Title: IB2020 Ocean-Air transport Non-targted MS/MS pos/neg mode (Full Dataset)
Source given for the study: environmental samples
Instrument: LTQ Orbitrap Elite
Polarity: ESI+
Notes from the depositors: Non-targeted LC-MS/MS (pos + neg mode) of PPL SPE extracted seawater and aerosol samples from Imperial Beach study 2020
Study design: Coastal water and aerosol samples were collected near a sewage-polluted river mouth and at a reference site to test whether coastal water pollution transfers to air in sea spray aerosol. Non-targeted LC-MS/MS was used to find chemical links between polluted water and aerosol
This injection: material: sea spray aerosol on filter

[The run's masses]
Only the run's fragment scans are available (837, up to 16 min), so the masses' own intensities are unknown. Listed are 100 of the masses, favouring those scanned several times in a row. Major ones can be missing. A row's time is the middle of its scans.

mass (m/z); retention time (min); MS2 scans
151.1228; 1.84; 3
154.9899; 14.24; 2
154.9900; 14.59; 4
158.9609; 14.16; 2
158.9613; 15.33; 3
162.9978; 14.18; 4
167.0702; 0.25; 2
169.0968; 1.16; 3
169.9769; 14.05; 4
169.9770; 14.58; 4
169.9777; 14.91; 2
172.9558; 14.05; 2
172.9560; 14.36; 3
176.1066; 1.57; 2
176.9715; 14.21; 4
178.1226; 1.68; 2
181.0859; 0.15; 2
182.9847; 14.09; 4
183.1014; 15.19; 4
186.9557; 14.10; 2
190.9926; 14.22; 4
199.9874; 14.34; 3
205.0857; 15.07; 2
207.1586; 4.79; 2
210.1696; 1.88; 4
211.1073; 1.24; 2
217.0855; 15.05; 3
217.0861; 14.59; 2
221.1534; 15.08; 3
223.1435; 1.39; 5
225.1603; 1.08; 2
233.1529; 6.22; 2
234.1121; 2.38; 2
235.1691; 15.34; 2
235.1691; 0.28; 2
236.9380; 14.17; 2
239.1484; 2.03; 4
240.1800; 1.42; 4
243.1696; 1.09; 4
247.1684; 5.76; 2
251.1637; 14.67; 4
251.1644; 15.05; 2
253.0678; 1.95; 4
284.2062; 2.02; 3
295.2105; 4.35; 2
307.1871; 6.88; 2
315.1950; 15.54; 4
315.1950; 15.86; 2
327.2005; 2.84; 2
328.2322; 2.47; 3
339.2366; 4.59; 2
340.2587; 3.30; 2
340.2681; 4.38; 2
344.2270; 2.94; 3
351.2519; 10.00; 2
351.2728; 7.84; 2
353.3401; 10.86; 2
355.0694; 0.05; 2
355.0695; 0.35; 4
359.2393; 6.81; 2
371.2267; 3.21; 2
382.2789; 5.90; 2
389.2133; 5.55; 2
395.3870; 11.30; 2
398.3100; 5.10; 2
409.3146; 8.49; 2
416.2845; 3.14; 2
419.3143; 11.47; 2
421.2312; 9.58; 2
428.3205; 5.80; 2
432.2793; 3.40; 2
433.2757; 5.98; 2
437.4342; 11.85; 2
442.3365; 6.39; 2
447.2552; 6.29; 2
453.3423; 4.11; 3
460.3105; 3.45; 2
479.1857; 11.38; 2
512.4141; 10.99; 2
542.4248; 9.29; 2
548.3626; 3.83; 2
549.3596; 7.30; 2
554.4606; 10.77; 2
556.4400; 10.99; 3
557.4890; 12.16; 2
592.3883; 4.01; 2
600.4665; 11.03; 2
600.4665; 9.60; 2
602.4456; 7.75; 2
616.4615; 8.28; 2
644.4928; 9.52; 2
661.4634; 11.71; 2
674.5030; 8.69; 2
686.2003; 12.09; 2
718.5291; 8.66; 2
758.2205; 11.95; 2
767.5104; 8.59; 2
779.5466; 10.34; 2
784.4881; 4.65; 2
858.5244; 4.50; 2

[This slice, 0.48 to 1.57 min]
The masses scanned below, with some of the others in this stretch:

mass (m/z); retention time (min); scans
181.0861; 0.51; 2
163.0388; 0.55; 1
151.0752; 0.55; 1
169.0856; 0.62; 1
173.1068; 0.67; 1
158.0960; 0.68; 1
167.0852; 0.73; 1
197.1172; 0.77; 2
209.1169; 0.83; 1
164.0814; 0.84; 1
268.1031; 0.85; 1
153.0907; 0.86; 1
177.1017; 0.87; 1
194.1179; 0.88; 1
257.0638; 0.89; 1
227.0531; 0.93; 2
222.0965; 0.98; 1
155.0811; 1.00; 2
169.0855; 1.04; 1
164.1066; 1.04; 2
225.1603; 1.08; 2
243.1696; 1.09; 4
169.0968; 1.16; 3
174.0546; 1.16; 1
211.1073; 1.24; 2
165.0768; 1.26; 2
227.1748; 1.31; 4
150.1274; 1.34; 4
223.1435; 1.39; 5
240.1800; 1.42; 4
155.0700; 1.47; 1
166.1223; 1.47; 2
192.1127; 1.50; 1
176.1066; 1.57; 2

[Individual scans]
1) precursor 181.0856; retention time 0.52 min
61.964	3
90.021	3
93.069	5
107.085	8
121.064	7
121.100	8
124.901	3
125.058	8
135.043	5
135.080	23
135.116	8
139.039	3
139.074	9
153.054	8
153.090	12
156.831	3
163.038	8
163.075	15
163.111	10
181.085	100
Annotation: Likely formula C10H12O3 ([M+H]+, ion C10H13O3+). (p = 0.84).
Assigned peaks: 93.069 C7H9+ (C3H4O3 lost) | 107.085 C8H11+ (C2H2O3 lost) | 121.064 C8H9O+ (C2H4O2 lost) | 125.058 C7H9O2+ (C3H4O lost) | 135.043 C8H7O2+ (C2H6O lost) | 135.080 C9H11O+ (CH2O2 lost) | 139.039 C7H7O3+ (C3H6 lost) | 139.074 C8H11O2+ (C2H2O lost) | 153.054 C8H9O3+ (C2H4 lost) | 153.090 C9H13O2+ (CO lost) | 163.075 C10H11O2+ (H2O lost) | 181.085 C10H13O3+ precursor

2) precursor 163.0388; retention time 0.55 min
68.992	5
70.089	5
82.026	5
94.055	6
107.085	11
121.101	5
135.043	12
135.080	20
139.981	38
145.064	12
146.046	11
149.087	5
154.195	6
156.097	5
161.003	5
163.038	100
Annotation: Ion formula probably C9H7O3+. May be an in-source fragment.

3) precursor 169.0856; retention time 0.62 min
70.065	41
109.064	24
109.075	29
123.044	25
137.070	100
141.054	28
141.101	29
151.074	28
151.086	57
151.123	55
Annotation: Mass differences fit H2O to 151.074, C2H4 to 141.054, C2H6O to 123.044, C2H4O2 to 109.064. By mass alone: 141.054 C7H9O3+, 137.070 C7H9N2O+, 123.044 C7H7O2+, 109.075 C6H9N2+, 109.064 C7H9O+.

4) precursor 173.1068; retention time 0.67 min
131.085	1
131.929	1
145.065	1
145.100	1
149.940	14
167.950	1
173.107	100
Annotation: Reads as inorganic or metal-containing ion. (p = 0.80)

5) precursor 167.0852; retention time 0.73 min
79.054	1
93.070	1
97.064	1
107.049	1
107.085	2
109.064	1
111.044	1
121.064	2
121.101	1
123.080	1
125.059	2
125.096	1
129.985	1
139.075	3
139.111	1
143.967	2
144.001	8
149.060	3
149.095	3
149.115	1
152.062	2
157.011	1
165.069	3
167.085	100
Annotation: Ion formula probably C13H11+. May be an in-source fragment.

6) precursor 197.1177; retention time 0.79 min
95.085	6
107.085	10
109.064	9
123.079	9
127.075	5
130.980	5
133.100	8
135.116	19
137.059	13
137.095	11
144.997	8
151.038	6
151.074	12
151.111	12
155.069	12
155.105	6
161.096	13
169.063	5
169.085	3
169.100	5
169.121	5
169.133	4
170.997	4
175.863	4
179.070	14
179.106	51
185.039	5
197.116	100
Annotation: Mass differences fit H2O to 179.106, 2 H2O to 161.096. By mass alone: 169.121 C10H17O2+, 169.100 C13H13+, 155.069 C8H11O3+, 137.059 C8H9O2+, 135.116 C10H15+, 127.075 C7H11O2+, 107.085 C8H11+, 95.085 C7H11+.

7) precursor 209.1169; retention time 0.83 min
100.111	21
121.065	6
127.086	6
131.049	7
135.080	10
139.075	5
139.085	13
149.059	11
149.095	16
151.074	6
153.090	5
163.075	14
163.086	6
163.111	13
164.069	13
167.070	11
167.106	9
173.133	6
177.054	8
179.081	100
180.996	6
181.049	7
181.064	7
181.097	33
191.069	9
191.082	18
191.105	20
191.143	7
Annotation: Probably not a sample metabolite as such: calcium adduct ion, CaC6H21N2O3+. (p = 0.51)

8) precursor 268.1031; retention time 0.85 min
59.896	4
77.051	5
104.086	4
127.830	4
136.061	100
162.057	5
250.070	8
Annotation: Ion formula probably C10H14N5O4+. (p = 0.87).
Assigned peaks: 136.061 C5H6N5+ (C5H8O4 lost)
Structure candidates for C10H13N5O4 [M+H]+, most likely first: 2-(6-aminopurin-9-yl)-5-methoxyoxolane-3,4-diol, COC1OC(n2cnc3c(N)ncnc32)C(O)C1O (0.14) | Adenosine, Nc1ncnc2c1ncn2C1OC(CO)C(O)C1O (0.09) | 2-(hydroxymethyl)-5-(2-imino-1H-purin-9-yl)oxolane-3,4-diol, N=c1nc2c(c[nH]1)ncn2C1OC(CO)C(O)C1O (0.08) | something else (0.69)

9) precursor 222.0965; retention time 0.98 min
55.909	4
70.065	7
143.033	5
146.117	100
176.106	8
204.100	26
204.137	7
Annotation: Ion formula C8H16NO6+; adduct and structure open. This ion alone may not settle the call. (p = 0.93).
Assigned peaks: 70.065 C4H8N+ (C4H8O6 lost) | 143.033 C6H7O4+

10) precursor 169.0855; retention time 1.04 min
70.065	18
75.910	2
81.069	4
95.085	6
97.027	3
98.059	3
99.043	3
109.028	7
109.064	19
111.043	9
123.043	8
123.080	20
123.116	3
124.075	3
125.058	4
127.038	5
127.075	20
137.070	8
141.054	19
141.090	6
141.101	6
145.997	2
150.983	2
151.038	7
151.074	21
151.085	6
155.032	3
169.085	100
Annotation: Mass differences fit H2O to 151.074, C2H4 to 141.054, C2H2O to 127.075, CH2O2 to 123.080. By mass alone: 141.054 C7H9O3+, 137.070 C7H9N2O+, 127.075 C7H11O2+, 127.038 C6H7O3+, 124.075 C7H10NO+, 123.080 C8H11O+, 123.043 C7H7O2+, 111.043 C6H7O2+, 109.064 C7H9O+, 109.028 C6H5O2+, 99.043 C5H7O2+, 98.059 C5H8NO+, 95.085 C7H11+, 81.069 C6H9+.

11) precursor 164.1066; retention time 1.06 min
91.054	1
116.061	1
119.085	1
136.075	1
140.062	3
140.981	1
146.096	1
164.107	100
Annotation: Likely formula C10H13NO ([M+H]+, ion C10H14NO+). (p = 0.80).
Assigned peaks: 91.054 C7H7+ (C3H7NO lost) | 116.061 C9H8+• | 119.085 C9H11+ (CH3NO lost) | 136.075 C8H10NO+ (C2H4 lost) | 146.096 C10H12N+ (H2O lost) | 164.107 C10H14NO+ precursor
Structure candidates for C10H13NO [M+H]+, most likely first: Methcathinone, CNC(C)C(=O)c1ccccc1 (0.29) | something else (0.71)

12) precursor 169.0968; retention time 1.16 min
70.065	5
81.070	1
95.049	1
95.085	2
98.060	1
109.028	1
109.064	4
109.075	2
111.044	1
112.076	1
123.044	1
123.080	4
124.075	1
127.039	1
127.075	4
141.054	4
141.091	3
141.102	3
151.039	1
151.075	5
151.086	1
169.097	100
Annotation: Likely formula C8H12N2O2 ([M+H]+, ion C8H13N2O2+). (p = 0.85).
Assigned peaks: 70.065 C4H8N+ (C4H5NO2 lost) | 81.070 C6H9+ (C2H4N2O2 lost) | 95.049 C6H7O+ (C2H6N2O lost) | 95.085 C7H11+ (CH2N2O2 lost) | 98.060 C5H8NO+ (C3H5NO lost) | 109.028 C6H5O2+ (C2H8N2 lost) | 109.064 C7H9O+ (CH4N2O lost) | 109.075 C6H9N2+ (C2H4O2 lost) | 111.044 C6H7O2+ (C2H6N2 lost) | 112.076 C6H10NO+ (C2H3NO lost) | 123.044 C7H7O2+ (CH6N2 lost) | 124.075 C7H10NO+ (CH3NO lost) | 127.075 C7H11O2+ (CH2N2 lost) | 141.102 C7H13N2O+ (CO lost) | 151.086 C8H11N2O+ (H2O lost) | 169.097 C8H13N2O2+ precursor
Structure candidates for C8H12N2O2 [M+H]+, most likely first: Cyclo(-Ala-Pro), CC1N=C(O)C2CCCN2C1=O (0.47) | something else (0.53)

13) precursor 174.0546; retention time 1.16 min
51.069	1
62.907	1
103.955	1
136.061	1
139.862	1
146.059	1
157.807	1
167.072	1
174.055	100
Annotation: Ion formula probably C10H8NO2+. This scan alone may not settle the call.

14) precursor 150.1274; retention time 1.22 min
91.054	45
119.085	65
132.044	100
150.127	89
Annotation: Ion formula C10H16N+; adduct and structure open. (p = 1.00). Class: Benzene and substituted derivatives.
Assigned peaks: 91.054 C7H7+ (C3H9N lost) | 119.085 C9H11+ (CH5N lost) | 150.127 C10H16N+ precursor

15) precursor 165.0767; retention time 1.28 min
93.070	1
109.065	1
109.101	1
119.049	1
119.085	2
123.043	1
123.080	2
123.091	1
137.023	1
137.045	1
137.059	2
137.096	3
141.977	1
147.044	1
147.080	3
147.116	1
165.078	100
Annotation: Mass differences fit C2H4 to 137.045. By mass alone: 137.059 C8H9O2+, 137.045 C5H5N4O+, 123.080 C8H11O+, 123.043 C7H7O2+, 119.085 C9H11+, 109.065 C7H9O+, 93.070 C7H9+.

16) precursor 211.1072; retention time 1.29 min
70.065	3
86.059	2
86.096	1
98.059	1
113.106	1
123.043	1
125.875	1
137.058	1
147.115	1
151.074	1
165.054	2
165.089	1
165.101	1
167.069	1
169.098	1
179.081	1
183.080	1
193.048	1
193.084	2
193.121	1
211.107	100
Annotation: Ion formula probably C10H15N2O3+. (p = 0.80). Class: Carboxylic acids and derivatives.
Assigned peaks: 70.065 C4H8N+ (C6H7NO3 lost) | 86.059 C4H8NO+ (C6H7NO2 lost) | 86.096 C5H12N+ (C5H3NO3 lost) | 98.059 C5H8NO+ (C5H7NO2 lost) | 113.106 C6H13N2+ (C4H2O3 lost) | 123.043 C7H7O2+ (C3H8N2O lost) | 151.074 C9H11O2+ (CH4N2O lost) | 165.054 C9H9O3+ (CH6N2 lost) | 165.101 C9H13N2O+ (CH2O2 lost) | 167.069 C9H11O3+ (CH4N2 lost) | 179.081 C9H11N2O2+ (CH4O lost) | 211.107 C10H15N2O3+ precursor
Structure candidates for C10H14N2O3 [M+H]+, most likely first: Cyclic-Pro-hyp, O=C1C2CC(O)CN2C(=O)C2CCCN12 (0.34) | CC(=O)CN1CC(=O)N2CCCC2C1=O (0.12) | 5-oxo-1-(pyrrolidine-2-carbonyl)pyrrolidine-2-carbaldehyde, O=CC1CCC(=O)N1C(=O)C1CCCN1 (0.03) | something else (0.51)

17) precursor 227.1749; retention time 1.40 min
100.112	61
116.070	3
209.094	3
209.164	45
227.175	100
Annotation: Tentatively 1,8-diazacyclotetradecane-2,7-dione, O=C1CCCCC(=O)NCCCCCCN1 (C12H22N2O2, [M+H]+). (p = 0.62).
Assigned peaks: 100.112 C6H14N+ (C6H9NO2 lost) | 116.070 C5H10NO2+ (C7H13N lost) | 209.164 C12H21N2O+ (H2O lost) | 227.175 C12H23N2O2+ precursor
Structure candidates for C12H22N2O2 [M+H]+, most likely first: 1,8-diazacyclotetradecane-2,7-dione, O=C1CCCCC(=O)NCCCCCCN1 (0.62) | something else (0.38)

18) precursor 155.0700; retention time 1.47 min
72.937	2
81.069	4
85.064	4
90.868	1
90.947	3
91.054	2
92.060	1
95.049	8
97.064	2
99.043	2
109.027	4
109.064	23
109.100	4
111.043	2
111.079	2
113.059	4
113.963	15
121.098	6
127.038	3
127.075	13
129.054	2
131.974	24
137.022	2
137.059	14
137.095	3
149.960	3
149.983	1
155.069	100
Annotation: Ion formula C8H11O3+; adduct and structure open. (p = 0.99).
Assigned peaks: 81.069 C6H9+ (C2H2O3 lost) | 85.064 C5H9O+ (C3H2O2 lost) | 91.054 C7H7+ (CH2O2 + H2O lost) | 95.049 C6H7O+ (C2H4O2 lost) | 97.064 C6H9O+ (C2H2O2 lost) | 99.043 C5H7O2+ (C3H4O lost) | 109.027 C6H5O2+ (C2H6O lost) | 109.064 C7H9O+ (CH2O2 lost) | 111.043 C6H7O2+ (C2H4O lost) | 111.079 C7H11O+ (CO2 lost) | 113.059 C6H9O2+ (C2H2O lost) | 127.038 C6H7O3+ (C2H4 lost) | 127.075 C7H11O2+ (CO lost) | 129.054 C6H9O3+ (C2H2 lost) | 137.059 C8H9O2+ (H2O lost) | 155.069 C8H11O3+ precursor

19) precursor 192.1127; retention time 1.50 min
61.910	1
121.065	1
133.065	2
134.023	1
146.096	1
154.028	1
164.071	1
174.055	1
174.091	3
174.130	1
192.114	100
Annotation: Ion formula probably C10H14N3O+. This ion alone may not settle the call.

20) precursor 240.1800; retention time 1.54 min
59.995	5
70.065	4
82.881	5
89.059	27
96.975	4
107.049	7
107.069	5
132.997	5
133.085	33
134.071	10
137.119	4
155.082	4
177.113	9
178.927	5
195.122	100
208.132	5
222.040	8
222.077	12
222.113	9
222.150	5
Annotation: Likely formula C10H22O5 ([M+NH4]+, ion C10H26NO5+). (p = 0.88). Class: Organooxygen compounds. This scan alone may not settle the call.
Assigned peaks: 89.059 C4H9O2+ | 107.049 C7H7O+ | 107.069 C4H11O3+ (C6H15NO2 lost) | 195.122 C8H19O5+ (C2H7N lost)
Structure candidates for C10H22O5 [M+NH4]+, most likely first: 3,6,9,12-Tetraoxatetradecan-1-ol, CCOCCOCCOCCOCCO (0.39) | something else (0.61)

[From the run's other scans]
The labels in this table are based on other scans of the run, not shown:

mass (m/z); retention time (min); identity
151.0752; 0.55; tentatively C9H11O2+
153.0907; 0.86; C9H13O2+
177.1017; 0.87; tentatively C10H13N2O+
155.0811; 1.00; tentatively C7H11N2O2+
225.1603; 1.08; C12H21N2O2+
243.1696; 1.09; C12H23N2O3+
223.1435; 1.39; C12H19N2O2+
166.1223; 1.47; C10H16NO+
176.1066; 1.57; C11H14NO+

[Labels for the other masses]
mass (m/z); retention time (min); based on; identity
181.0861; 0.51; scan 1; probably C10H12O3 [M+H]+
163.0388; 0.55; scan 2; tentatively C9H7O3+
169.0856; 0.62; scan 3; unknown
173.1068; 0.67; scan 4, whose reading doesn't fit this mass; unknown
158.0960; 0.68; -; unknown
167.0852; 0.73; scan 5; tentatively C13H11+
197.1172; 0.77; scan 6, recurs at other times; unknown (perhaps background, or a peak's tail)
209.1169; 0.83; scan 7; probably a calcium adduct ion
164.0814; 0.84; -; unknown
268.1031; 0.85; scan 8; tentatively C10H14N5O4+
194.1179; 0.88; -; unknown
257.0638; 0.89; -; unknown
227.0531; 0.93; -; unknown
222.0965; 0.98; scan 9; probably C8H16NO6+
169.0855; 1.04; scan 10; unknown
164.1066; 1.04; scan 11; probably C10H13NO [M+H]+
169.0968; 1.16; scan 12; probably C8H12N2O2 [M+H]+
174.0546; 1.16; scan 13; tentatively C10H8NO2+
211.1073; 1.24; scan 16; tentatively C10H15N2O3+
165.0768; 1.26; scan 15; unknown
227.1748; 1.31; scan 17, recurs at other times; tentatively 1,8-diazacyclotetradecane-2,7-dione, C12H22N2O2 [M+H]+, usually a lab contaminant (perhaps background, or a peak's tail)
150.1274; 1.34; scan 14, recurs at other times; C10H16N+ (perhaps background, or a peak's tail)
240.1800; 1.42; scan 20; probably C10H22O5 [M+NH4]+
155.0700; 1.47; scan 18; C8H11O3+
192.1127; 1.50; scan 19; tentatively C10H14N3O+